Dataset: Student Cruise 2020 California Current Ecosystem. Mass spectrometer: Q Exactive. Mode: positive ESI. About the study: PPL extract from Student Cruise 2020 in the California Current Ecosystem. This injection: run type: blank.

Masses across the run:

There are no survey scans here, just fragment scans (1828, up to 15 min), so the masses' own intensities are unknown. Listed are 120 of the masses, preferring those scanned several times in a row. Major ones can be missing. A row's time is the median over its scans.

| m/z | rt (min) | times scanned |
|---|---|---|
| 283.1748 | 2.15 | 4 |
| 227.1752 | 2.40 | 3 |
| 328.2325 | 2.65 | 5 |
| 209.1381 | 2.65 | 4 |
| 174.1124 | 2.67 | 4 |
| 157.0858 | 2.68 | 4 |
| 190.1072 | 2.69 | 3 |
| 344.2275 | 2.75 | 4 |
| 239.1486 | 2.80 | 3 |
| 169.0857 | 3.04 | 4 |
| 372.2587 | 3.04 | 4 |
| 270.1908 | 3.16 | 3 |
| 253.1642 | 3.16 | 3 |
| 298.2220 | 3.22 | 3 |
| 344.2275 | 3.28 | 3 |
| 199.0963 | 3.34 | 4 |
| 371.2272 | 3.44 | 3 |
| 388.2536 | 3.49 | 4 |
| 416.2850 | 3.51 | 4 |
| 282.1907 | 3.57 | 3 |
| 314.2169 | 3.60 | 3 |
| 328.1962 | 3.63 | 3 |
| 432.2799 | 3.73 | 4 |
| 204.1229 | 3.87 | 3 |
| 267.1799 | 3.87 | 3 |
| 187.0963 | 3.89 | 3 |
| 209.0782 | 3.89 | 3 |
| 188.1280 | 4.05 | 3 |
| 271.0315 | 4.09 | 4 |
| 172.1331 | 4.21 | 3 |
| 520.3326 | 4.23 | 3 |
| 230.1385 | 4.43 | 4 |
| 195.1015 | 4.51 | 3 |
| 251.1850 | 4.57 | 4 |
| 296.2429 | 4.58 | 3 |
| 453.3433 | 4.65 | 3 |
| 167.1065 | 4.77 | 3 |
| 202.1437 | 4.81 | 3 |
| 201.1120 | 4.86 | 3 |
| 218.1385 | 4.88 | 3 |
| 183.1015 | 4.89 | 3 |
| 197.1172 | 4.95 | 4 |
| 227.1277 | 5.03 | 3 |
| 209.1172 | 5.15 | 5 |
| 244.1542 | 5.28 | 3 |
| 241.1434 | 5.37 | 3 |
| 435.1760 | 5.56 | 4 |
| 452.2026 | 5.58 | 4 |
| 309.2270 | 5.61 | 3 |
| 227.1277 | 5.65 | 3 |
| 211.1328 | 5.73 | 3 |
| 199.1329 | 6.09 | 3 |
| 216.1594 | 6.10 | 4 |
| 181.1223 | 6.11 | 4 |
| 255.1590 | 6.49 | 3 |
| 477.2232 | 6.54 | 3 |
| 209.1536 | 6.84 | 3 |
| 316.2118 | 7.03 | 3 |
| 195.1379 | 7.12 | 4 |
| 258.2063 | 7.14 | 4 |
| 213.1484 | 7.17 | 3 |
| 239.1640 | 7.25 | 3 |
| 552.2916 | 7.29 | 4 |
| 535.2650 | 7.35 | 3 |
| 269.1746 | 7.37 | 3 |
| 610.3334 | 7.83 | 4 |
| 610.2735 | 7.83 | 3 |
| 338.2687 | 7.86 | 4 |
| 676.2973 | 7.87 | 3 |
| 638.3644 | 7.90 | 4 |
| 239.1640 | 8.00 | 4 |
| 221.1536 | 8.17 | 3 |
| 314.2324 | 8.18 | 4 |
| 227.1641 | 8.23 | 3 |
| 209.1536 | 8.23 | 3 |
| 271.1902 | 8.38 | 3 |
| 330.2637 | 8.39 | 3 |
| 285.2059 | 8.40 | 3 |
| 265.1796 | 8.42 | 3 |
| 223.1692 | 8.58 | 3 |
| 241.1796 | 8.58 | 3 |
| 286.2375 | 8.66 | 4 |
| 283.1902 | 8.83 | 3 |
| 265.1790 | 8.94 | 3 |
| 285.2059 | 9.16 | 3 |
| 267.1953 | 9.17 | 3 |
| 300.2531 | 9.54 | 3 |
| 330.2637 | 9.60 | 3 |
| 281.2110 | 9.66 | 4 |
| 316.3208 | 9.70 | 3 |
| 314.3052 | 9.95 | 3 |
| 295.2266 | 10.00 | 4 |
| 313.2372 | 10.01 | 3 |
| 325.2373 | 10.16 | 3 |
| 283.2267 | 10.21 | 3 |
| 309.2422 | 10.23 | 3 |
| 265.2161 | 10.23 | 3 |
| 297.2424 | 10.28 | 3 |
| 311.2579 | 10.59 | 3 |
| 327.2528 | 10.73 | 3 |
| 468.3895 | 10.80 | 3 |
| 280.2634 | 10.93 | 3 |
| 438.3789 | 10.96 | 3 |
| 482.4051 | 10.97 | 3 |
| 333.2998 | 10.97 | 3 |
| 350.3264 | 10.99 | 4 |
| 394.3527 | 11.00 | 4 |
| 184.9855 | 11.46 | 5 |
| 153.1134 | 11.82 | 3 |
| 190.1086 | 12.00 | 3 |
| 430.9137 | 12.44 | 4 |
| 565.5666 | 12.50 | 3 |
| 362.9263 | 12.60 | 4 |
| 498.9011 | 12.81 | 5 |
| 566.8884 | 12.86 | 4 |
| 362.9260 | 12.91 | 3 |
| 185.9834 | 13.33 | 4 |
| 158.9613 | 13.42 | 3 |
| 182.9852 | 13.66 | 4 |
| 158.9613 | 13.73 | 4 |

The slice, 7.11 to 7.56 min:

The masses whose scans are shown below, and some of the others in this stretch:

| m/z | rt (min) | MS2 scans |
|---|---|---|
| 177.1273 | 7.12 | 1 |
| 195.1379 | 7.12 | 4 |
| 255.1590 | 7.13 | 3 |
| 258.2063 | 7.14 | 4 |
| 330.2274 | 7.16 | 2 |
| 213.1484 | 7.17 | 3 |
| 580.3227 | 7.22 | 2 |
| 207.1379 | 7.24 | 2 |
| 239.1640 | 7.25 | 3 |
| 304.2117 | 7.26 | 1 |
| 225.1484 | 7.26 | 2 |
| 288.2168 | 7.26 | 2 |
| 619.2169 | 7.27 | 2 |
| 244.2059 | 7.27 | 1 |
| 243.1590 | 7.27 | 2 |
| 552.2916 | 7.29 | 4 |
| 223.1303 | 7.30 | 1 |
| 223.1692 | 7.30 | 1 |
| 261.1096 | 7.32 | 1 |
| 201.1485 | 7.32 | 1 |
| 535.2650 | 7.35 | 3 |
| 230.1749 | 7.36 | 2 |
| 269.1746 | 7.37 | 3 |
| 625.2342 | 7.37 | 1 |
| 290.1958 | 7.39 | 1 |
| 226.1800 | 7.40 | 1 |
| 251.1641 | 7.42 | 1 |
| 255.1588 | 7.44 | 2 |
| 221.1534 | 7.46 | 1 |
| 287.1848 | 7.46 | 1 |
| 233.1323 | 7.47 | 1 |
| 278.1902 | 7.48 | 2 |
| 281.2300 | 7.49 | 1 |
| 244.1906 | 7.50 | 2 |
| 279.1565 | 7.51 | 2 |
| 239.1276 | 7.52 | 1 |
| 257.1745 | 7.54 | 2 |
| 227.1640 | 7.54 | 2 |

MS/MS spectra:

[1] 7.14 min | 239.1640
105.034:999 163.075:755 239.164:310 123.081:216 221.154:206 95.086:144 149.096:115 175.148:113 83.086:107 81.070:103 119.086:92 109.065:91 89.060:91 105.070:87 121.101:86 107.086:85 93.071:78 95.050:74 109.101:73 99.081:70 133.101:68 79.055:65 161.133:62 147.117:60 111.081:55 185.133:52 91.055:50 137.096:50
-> Composition C14H23O3+; not identified further.
Annotated peaks:
  79.055 C6H7+
  81.070 C6H9+
  83.086 C6H11+
  91.055 C7H7+
  93.071 C7H9+
  95.050 C6H7O+
  95.086 C7H11+
  99.081 C6H11O+
  105.034 C7H5O+
  105.070 C8H9+
  107.086 C8H11+
  109.065 C7H9O+
  109.101 C8H13+
  111.081 C7H11O+
  119.086 C9H11+
  123.081 C8H11O+
  133.101 C10H13+
  137.096 C9H13O+
  147.117 C11H15+ (loss of C3H8O3)
  149.096 C10H13O+ (loss of C4H10O2)
  161.133 C12H17+ (loss of C2H6O3)
  175.148 C13H19+ (loss of CH2O2 + H2O)
  185.133 C14H17+ (loss of 3 H2O)
  221.154 C14H21O2+ (loss of H2O)
  239.164 precursor

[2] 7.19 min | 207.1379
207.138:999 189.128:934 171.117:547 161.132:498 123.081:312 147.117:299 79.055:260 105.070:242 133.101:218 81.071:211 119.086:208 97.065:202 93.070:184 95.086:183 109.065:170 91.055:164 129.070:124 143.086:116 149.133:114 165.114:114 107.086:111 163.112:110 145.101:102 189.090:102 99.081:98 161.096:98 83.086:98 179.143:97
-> Composition C13H19O2+; not identified further.
Annotated peaks:
  79.055 C6H7+
  81.071 C6H9+
  83.086 C6H11+
  91.055 C7H7+
  93.070 C7H9+
  95.086 C7H11+
  97.065 C6H9O+
  99.081 C6H11O+
  105.070 C8H9+
  107.086 C8H11+
  109.065 C7H9O+ (loss of C6H10O)
  119.086 C9H11+ (loss of C4H8O2)
  123.081 C8H11O+ (loss of C5H8O)
  129.070 C10H9+
  133.101 C10H13+ (loss of C3H6O2)
  143.086 C11H11+
  145.101 C11H13+ (loss of C2H6O2)
  147.117 C11H15+ (loss of C2H4O2)
  149.133 C11H17+ (loss of C2H2O2)
  161.096 C11H13O+ (loss of C2H6O)
  161.132 C12H17+ (loss of CH2O2)
  163.112 C11H15O+ (loss of C2H4O)
  171.117 C13H15+ (loss of 2 H2O)
  179.143 C12H19O+ (loss of CO)
  189.128 C13H17O+ (loss of H2O)
  207.138 precursor

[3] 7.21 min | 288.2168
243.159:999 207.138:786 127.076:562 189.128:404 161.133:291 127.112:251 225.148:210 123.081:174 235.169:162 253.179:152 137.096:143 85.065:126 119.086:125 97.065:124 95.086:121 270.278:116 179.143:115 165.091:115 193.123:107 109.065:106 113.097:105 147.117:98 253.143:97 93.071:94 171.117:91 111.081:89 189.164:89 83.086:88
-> C15H30NO4+; most likely C15H26O4 as [M+NH4]+. No structure assigned.
Annotated peaks:
  83.086 C6H11+
  85.065 C5H9O+
  93.071 C7H9+
  95.086 C7H11+
  97.065 C6H9O+
  109.065 C7H9O+
  111.081 C7H11O+
  113.097 C7H13O+
  119.086 C9H11+
  123.081 C8H11O+
  127.076 C7H11O2+
  127.112 C8H15O+
  137.096 C9H13O+
  147.117 C11H15+
  161.133 C12H17+
  171.117 C13H15+
  179.143 C12H19O+
  189.128 C13H17O+
  189.164 C14H21+
  193.123 C12H17O2+
  207.138 C13H19O2+
  225.148 C13H21O3+
  235.169 C15H23O2+ (loss of 2 H2O + NH3)
  243.159 C13H23O4+ (loss of C2H7N)

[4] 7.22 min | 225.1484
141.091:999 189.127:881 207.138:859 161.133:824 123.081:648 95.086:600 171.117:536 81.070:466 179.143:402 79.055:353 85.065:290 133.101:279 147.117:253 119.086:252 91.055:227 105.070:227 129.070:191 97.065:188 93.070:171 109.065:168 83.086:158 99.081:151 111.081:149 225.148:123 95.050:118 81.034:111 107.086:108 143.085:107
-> Composition C13H21O3+; not identified further.
Annotated peaks:
  79.055 C6H7+
  81.034 C5H5O+
  81.070 C6H9+
  83.086 C6H11+
  85.065 C5H9O+
  91.055 C7H7+
  93.070 C7H9+
  95.050 C6H7O+
  95.086 C7H11+
  97.065 C6H9O+
  99.081 C6H11O+
  105.070 C8H9+
  107.086 C8H11+
  109.065 C7H9O+
  111.081 C7H11O+
  119.086 C9H11+
  123.081 C8H11O+
  129.070 C10H9+
  133.101 C10H13+ (loss of C3H8O3)
  141.091 C8H13O2+ (loss of C5H8O)
  143.085 C11H11+
  147.117 C11H15+ (loss of C2H6O3)
  161.133 C12H17+ (loss of CH2O2 + H2O)
  171.117 C13H15+ (loss of 3 H2O)
  179.143 C12H19O+ (loss of CH2O2)
  189.127 C13H17O+ (loss of 2 H2O)
  207.138 C13H19O2+ (loss of H2O)
  225.148 precursor

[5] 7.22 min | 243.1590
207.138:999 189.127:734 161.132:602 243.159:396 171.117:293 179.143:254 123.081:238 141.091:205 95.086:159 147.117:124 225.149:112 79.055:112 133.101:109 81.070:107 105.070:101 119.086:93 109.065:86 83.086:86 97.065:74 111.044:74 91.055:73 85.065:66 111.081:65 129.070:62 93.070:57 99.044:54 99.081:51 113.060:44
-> Composition C13H23O4+; not identified further.
Annotated peaks:
  79.055 C6H7+
  81.070 C6H9+
  83.086 C6H11+
  85.065 C5H9O+
  91.055 C7H7+
  93.070 C7H9+
  95.086 C7H11+
  97.065 C6H9O+
  99.044 C5H7O2+
  99.081 C6H11O+
  105.070 C8H9+
  109.065 C7H9O+
  111.044 C6H7O2+
  111.081 C7H11O+
  113.060 C6H9O2+
  119.086 C9H11+
  123.081 C8H11O+
  129.070 C10H9+
  133.101 C10H13+
  141.091 C8H13O2+
  147.117 C11H15+
  161.132 C12H17+
  171.117 C13H15+
  179.143 C12H19O+ (loss of CH2O2 + H2O)
  189.127 C13H17O+ (loss of 3 H2O)
  207.138 C13H19O2+ (loss of 2 H2O)
  225.149 C13H21O3+ (loss of H2O)
  243.159 precursor

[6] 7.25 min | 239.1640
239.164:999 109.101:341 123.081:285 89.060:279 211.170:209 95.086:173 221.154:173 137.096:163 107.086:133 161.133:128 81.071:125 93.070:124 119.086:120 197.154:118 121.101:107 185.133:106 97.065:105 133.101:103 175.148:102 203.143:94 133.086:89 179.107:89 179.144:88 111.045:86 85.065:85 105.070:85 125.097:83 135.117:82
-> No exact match. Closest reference: 5-hydroxyculmorin, CC1(C)C(O)CCC2(C)C3C(O)CC2(C)C(O)C31 ([M+H-H2O]+ 237.1849), shifted by +1.9793 (+O -CH2). That gives C14H23O3+. The scaffold is a hypothesis.
Annotated peaks:
  81.071 C6H9+
  85.065 C5H9O+
  93.070 C7H9+
  95.086 C7H11+
  97.065 C6H9O+
  105.070 C8H9+
  107.086 C8H11+
  109.101 C8H13+
  111.045 C6H7O2+
  119.086 C9H11+
  123.081 C8H11O+
  125.097 C8H13O+
  133.101 C10H13+
  135.117 C10H15+
  137.096 C9H13O+
  161.133 C12H17+ (loss of C2H6O3)
  175.148 C13H19+ (loss of CH2O2 + H2O)
  179.144 C12H19O+ (loss of C2H4O2)
  203.143 C14H19O+ (loss of 2 H2O)
  221.154 C14H21O2+ (loss of H2O)
  239.164 precursor

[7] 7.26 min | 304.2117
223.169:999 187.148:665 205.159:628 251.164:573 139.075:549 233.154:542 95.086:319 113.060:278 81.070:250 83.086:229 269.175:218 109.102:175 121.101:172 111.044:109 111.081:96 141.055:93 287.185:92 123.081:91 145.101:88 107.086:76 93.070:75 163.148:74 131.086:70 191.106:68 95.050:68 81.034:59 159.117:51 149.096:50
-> Composition C15H30NO5+; not identified further.
Annotated peaks:
  81.034 C5H5O+
  81.070 C6H9+
  83.086 C6H11+
  93.070 C7H9+
  95.050 C6H7O+
  95.086 C7H11+
  107.086 C8H11+
  109.102 C8H13+
  111.044 C6H7O2+
  111.081 C7H11O+
  113.060 C6H9O2+
  123.081 C8H11O+
  131.086 C10H11+
  139.075 C8H11O2+
  141.055 C7H9O3+
  145.101 C11H13+
  149.096 C10H13O+
  159.117 C12H15+
  163.148 C12H19+
  187.148 C14H19+
  191.106 C12H15O2+
  205.159 C14H21O+
  223.169 C14H23O2+
  233.154 C15H21O2+
  251.164 C15H23O3+ (loss of 2 H2O + NH3)
  269.175 C15H25O4+ (loss of H2O + NH3)

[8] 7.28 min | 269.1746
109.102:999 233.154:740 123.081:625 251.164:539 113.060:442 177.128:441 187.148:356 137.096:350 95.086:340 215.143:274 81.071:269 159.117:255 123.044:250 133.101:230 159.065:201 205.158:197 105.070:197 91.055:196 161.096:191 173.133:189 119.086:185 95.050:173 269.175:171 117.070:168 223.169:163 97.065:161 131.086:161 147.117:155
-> Composition C15H25O4+; not identified further.
Annotated peaks:
  81.071 C6H9+
  91.055 C7H7+
  95.050 C6H7O+
  95.086 C7H11+
  97.065 C6H9O+
  105.070 C8H9+
  109.102 C8H13+
  113.060 C6H9O2+
  117.070 C9H9+
  119.086 C9H11+
  123.044 C7H7O2+
  123.081 C8H11O+
  131.086 C10H11+
  133.101 C10H13+
  137.096 C9H13O+
  147.117 C11H15+
  159.065 C7H11O4+
  159.117 C12H15+
  173.133 C13H17+
  177.128 C12H17O+ (loss of C3H8O3)
  187.148 C14H19+
  205.158 C14H21O+ (loss of CH2O2 + H2O)
  215.143 C15H19O+ (loss of 3 H2O)
  223.169 C14H23O2+ (loss of CH2O2)
  233.154 C15H21O2+ (loss of 2 H2O)
  251.164 C15H23O3+ (loss of H2O)
  269.175 precursor

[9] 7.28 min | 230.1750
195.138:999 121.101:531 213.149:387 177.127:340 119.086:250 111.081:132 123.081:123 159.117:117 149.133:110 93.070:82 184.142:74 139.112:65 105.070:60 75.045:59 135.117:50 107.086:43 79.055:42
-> C12H24NO3+; most likely C12H20O3 as [M+NH4]+. No structure assigned.
Annotated peaks:
  75.045 C3H7O2+
  79.055 C6H7+
  93.070 C7H9+
  105.070 C8H9+
  107.086 C8H11+
  111.081 C7H11O+
  119.086 C9H11+
  123.081 C8H11O+
  135.117 C10H15+
  139.112 C9H15O+ (loss of C3H9NO2)
  149.133 C11H17+
  159.117 C12H15+
  177.127 C12H17O+ (loss of 2 H2O + NH3)
  195.138 C12H19O2+ (loss of H2O + NH3)
  213.149 C12H21O3+ (loss of NH3)

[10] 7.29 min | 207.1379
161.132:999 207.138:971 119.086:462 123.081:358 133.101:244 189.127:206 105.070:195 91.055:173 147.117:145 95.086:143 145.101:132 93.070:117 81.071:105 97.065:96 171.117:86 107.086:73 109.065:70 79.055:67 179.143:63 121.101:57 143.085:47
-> Composition C13H19O2+; not identified further.
Annotated peaks:
  79.055 C6H7+
  81.071 C6H9+
  91.055 C7H7+
  93.070 C7H9+
  95.086 C7H11+
  97.065 C6H9O+
  105.070 C8H9+
  107.086 C8H11+
  109.065 C7H9O+ (loss of C6H10O)
  119.086 C9H11+ (loss of C4H8O2)
  123.081 C8H11O+ (loss of C5H8O)
  133.101 C10H13+ (loss of C3H6O2)
  143.085 C11H11+
  145.101 C11H13+ (loss of C2H6O2)
  147.117 C11H15+ (loss of C2H4O2)
  161.132 C12H17+ (loss of CH2O2)
  171.117 C13H15+ (loss of 2 H2O)
  179.143 C12H19O+ (loss of CO)
  189.127 C13H17O+ (loss of H2O)
  207.138 precursor

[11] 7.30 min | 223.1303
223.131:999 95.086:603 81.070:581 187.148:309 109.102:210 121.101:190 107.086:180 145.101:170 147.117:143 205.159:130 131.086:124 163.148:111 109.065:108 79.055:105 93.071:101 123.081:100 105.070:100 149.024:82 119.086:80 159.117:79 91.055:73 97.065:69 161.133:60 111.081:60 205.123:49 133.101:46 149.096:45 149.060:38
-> Tentative composition C11H20NaO3+.
Annotated peaks:
  79.055 C6H7+
  81.070 C6H9+
  91.055 C7H7+
  93.071 C7H9+
  95.086 C7H11+
  97.065 C6H9O+
  105.070 C8H9+
  107.086 C8H11+
  109.065 C7H9O+
  109.102 C8H13+
  111.081 C7H11O+
  119.086 C9H11+
  123.081 C8H11O+
  131.086 C10H11+
  133.101 C10H13+
  145.101 C11H13+
  147.117 C11H15+
  149.096 C10H13O+
  223.131 precursor

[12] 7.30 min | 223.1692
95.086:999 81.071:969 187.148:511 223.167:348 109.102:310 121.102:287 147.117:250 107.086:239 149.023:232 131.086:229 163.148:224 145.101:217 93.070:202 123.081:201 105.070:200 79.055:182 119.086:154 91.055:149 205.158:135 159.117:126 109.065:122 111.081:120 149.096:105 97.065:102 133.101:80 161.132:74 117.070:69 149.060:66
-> Composition C14H23O2+; not identified further.
Annotated peaks:
  79.055 C6H7+
  81.071 C6H9+
  91.055 C7H7+
  93.070 C7H9+
  95.086 C7H11+
  97.065 C6H9O+
  105.070 C8H9+
  107.086 C8H11+
  109.065 C7H9O+
  109.102 C8H13+
  111.081 C7H11O+
  117.070 C9H9+
  119.086 C9H11+
  123.081 C8H11O+
  133.101 C10H13+ (loss of C4H10O2)
  145.101 C11H13+
  147.117 C11H15+ (loss of C3H8O2)
  149.096 C10H13O+ (loss of C4H10O)
  159.117 C12H15+
  161.132 C12H17+ (loss of C2H6O2)
  163.148 C12H19+ (loss of C2H4O2)
  187.148 C14H19+ (loss of 2 H2O)
  205.158 C14H21O+ (loss of H2O)
  223.167 precursor

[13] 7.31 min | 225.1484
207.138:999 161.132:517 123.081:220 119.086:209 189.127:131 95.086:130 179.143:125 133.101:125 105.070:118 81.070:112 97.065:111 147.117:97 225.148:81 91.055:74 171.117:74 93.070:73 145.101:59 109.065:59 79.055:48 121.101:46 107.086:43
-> Composition C13H21O3+; not identified further.
Annotated peaks:
  79.055 C6H7+
  81.070 C6H9+
  91.055 C7H7+
  93.070 C7H9+
  95.086 C7H11+
  97.065 C6H9O+
  105.070 C8H9+
  107.086 C8H11+
  109.065 C7H9O+
  119.086 C9H11+
  123.081 C8H11O+
  133.101 C10H13+ (loss of C3H8O3)
  145.101 C11H13+
  147.117 C11H15+ (loss of C2H6O3)
  161.132 C12H17+ (loss of CH2O2 + H2O)
  171.117 C13H15+ (loss of 3 H2O)
  179.143 C12H19O+ (loss of CH2O2)
  189.127 C13H17O+ (loss of 2 H2O)
  207.138 C13H19O2+ (loss of H2O)
  225.148 precursor

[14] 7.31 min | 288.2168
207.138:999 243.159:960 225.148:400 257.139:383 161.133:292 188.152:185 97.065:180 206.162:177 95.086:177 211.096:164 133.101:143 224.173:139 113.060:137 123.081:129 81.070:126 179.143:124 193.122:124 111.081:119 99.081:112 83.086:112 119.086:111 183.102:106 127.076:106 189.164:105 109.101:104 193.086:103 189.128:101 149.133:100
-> C15H30NO4+; most likely C15H26O4 as [M+NH4]+. No structure assigned.
Annotated peaks:
  81.070 C6H9+
  83.086 C6H11+
  95.086 C7H11+
  97.065 C6H9O+
  99.081 C6H11O+
  109.101 C8H13+
  111.081 C7H11O+
  113.060 C6H9O2+
  119.086 C9H11+
  123.081 C8H11O+
  127.076 C7H11O2+
  133.101 C10H13+
  149.133 C11H17+
  161.133 C12H17+
  179.143 C12H19O+
  189.128 C13H17O+
  189.164 C14H21+
  193.122 C12H17O2+
  207.138 C13H19O2+
  225.148 C13H21O3+
  243.159 C13H23O4+ (loss of C2H7N)

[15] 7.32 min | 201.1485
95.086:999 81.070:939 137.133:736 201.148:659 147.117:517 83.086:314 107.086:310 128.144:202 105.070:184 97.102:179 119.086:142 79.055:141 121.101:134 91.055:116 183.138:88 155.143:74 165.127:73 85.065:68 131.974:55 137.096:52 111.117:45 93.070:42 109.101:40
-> C11H21O3+; most likely C11H20O3 as [M+H]+. No structure assigned.
Annotated peaks:
  79.055 C6H7+
  81.070 C6H9+
  83.086 C6H11+
  85.065 C5H9O+
  91.055 C7H7+
  93.070 C7H9+
  95.086 C7H11+
  97.102 C7H13+
  105.070 C8H9+
  107.086 C8H11+
  109.101 C8H13+ (loss of C3H8O3)
  111.117 C8H15+ (loss of C3H6O3)
  119.086 C9H11+
  137.096 C9H13O+
  137.133 C10H17+ (loss of CH2O2 + H2O)
  147.117 C11H15+ (loss of 3 H2O)
  155.143 C10H19O+ (loss of CH2O2)
  165.127 C11H17O+ (loss of 2 H2O)
  183.138 C11H19O2+ (loss of H2O)
  201.148 precursor
Chance of each structure for C11H20O3 [M+H]+:
  0.27 9-acetyl pelargonic acid, CC(=O)CCCCCCCCC(=O)O
  0.73 none of these

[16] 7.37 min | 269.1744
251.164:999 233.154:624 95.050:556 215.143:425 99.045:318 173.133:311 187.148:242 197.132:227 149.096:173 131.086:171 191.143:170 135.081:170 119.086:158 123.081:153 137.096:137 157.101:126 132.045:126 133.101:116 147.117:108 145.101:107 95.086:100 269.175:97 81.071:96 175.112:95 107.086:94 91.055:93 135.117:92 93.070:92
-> Composition C15H25O4+; not identified further.
Annotated peaks:
  81.071 C6H9+
  91.055 C7H7+
  93.070 C7H9+
  95.050 C6H7O+
  95.086 C7H11+
  99.045 C5H7O2+
  107.086 C8H11+
  119.086 C9H11+
  123.081 C8H11O+
  131.086 C10H11+
  133.101 C10H13+
  135.081 C9H11O+
  135.117 C10H15+
  137.096 C9H13O+
  145.101 C11H13+
  147.117 C11H15+
  149.096 C10H13O+
  157.101 C12H13+
  173.133 C13H17+
  175.112 C12H15O+
  187.148 C14H19+
  191.143 C13H19O+ (loss of C2H6O3)
  197.132 C15H17+
  215.143 C15H19O+ (loss of 3 H2O)
  233.154 C15H21O2+ (loss of 2 H2O)
  251.164 C15H23O3+ (loss of H2O)
  269.175 precursor

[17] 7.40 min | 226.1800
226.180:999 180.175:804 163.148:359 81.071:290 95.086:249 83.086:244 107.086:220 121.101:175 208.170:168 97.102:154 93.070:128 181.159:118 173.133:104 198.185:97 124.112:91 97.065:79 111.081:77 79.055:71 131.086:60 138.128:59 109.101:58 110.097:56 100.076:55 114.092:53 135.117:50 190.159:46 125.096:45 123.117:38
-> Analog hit: Brassylic acid | O=C(O)CCCCCCCCCCCC(=O)O | [M+H-H2O]+ | delta -0.9840 | +HN -O. Ion formula C13H24NO2+. Suggests O replaced by NH (such as acid to amide). The formula is firmer than the structure.
Annotated peaks:
  79.055 C6H7+
  81.071 C6H9+
  83.086 C6H11+
  93.070 C7H9+
  95.086 C7H11+
  97.065 C6H9O+
  97.102 C7H13+
  100.076 C5H10NO+
  107.086 C8H11+
  109.101 C8H13+
  110.097 C7H12N+
  111.081 C7H11O+
  114.092 C6H12NO+
  123.117 C9H15+
  124.112 C8H14N+
  125.096 C8H13O+
  131.086 C10H11+
  135.117 C10H15+ (loss of C3H9NO2)
  138.128 C9H16N+ (loss of C4H8O2)
  163.148 C12H19+ (loss of CH5NO2)
  173.133 C13H17+ (loss of 2 H2O + NH3)
  180.175 C12H22N+ (loss of CH2O2)
  181.159 C12H21O+ (loss of CH3NO)
  190.159 C13H20N+ (loss of 2 H2O)
  208.170 C13H22NO+ (loss of H2O)
  226.180 precursor

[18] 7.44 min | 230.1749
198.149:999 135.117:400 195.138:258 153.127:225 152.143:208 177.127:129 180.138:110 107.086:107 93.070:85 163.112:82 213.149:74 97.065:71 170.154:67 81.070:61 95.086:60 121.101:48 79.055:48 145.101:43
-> Composition C12H24NO3+; not identified further. Likely class: Fatty Acyls.
Annotated peaks:
  79.055 C6H7+
  81.070 C6H9+
  93.070 C7H9+
  95.086 C7H11+
  97.065 C6H9O+
  107.086 C8H11+
  135.117 C10H15+
  145.101 C11H13+
  152.143 C10H18N+ (loss of C2H6O3)
  153.127 C10H17O+ (loss of C2H7NO2)
  163.112 C11H15O+
  170.154 C10H20NO+ (loss of C2H4O2)
  177.127 C12H17O+ (loss of 2 H2O + NH3)
  180.138 C11H18NO+
  195.138 C12H19O2+ (loss of H2O + NH3)
  198.149 C11H20NO2+ (loss of CH4O)
  213.149 C12H21O3+ (loss of NH3)

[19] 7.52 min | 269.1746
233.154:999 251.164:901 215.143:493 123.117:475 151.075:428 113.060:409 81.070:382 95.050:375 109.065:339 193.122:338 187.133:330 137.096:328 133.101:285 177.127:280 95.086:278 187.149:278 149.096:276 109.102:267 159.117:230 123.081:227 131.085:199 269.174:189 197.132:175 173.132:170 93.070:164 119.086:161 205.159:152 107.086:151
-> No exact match. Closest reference: FA 18:2;O3 ([M+H-H2O]+ 311.2217), shifted by -42.0470 (-C3H6). That gives C15H25O4+. Treat the relationship as a lead only.
Annotated peaks:
  81.070 C6H9+
  93.070 C7H9+
  95.050 C6H7O+
  95.086 C7H11+
  107.086 C8H11+
  109.065 C7H9O+
  109.102 C8H13+
  119.086 C9H11+
  123.081 C8H11O+
  123.117 C9H15+
  131.085 C10H11+
  133.101 C10H13+
  137.096 C9H13O+
  149.096 C10H13O+
  159.117 C12H15+
  173.132 C13H17+
  177.127 C12H17O+ (loss of C3H8O3)
  187.149 C14H19+
  193.122 C12H17O2+ (loss of C3H8O2)
  197.132 C15H17+
  215.143 C15H19O+ (loss of 3 H2O)
  233.154 C15H21O2+ (loss of 2 H2O)
  251.164 C15H23O3+ (loss of H2O)
  269.174 precursor

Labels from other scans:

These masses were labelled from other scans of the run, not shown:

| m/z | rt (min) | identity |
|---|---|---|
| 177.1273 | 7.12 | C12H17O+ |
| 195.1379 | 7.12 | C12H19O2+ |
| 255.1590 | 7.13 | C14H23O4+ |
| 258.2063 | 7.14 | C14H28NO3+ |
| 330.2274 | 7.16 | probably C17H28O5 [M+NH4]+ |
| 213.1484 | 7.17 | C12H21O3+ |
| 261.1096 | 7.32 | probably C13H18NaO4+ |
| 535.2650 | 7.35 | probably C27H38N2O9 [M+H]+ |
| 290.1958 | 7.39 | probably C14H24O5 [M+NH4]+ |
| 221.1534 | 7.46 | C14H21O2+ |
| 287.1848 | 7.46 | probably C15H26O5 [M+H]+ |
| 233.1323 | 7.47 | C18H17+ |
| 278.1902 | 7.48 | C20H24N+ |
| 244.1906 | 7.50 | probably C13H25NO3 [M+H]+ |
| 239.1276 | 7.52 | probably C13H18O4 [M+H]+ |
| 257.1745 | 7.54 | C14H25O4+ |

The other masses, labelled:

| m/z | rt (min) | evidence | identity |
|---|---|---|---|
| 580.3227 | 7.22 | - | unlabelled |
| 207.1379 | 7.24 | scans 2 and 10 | C13H19O2+ |
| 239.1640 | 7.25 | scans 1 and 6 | C14H23O3+ |
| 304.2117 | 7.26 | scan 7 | C15H30NO5+ |
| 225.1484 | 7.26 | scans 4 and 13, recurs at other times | C13H21O3+ (perhaps background, or a peak's tail) |
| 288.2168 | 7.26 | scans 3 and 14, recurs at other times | probably C15H26O4 [M+NH4]+ (perhaps background, or a peak's tail) |
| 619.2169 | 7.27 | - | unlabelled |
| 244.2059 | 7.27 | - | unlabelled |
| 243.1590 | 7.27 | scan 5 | C13H23O4+ |
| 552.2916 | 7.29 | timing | probably [M+NH4]+ of the molecule that gives 535.2650 (C27H38N2O9) |
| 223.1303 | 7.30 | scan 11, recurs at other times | tentatively C11H20NaO3+ (perhaps background, or a peak's tail) |
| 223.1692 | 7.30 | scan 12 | C14H23O2+ |
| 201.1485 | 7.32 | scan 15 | probably C11H20O3 [M+H]+ |
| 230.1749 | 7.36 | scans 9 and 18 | probably C12H20O3 [M+NH4]+ |
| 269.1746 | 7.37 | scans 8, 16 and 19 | C15H25O4+ |
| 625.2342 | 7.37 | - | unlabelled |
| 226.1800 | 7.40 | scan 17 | C13H24NO2+ |
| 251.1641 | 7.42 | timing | probably [M+H-2H2O]+ of the molecule that gives 287.1848 (C15H26O5) |
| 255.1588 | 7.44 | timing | probably [M+H-H2O]+ of the molecule that gives 290.1958 (C14H24O5) |
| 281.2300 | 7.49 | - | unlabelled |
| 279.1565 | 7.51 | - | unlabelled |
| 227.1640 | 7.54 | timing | probably [M+H-NH3]+ of the molecule that gives 244.1906 (C13H25NO3) |

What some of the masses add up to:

- At 7.35 min, 2 masses probably come from one molecule, C27H38N2O9: 535.2650 [M+H]+ and 552.2916 [M+NH4]+.
- At 7.39 min, 2 masses probably come from one molecule, C14H24O5: 290.1958 [M+NH4]+ and 255.1588 [M+H-H2O]+.
- At 7.46 min, 2 masses probably come from one molecule, C15H26O5: 287.1848 [M+H]+ and 251.1641 [M+H-2H2O]+.
- At 7.50 min, 2 masses probably come from one molecule, C13H25NO3: 244.1906 [M+H]+ and 227.1640 [M+H-NH3]+.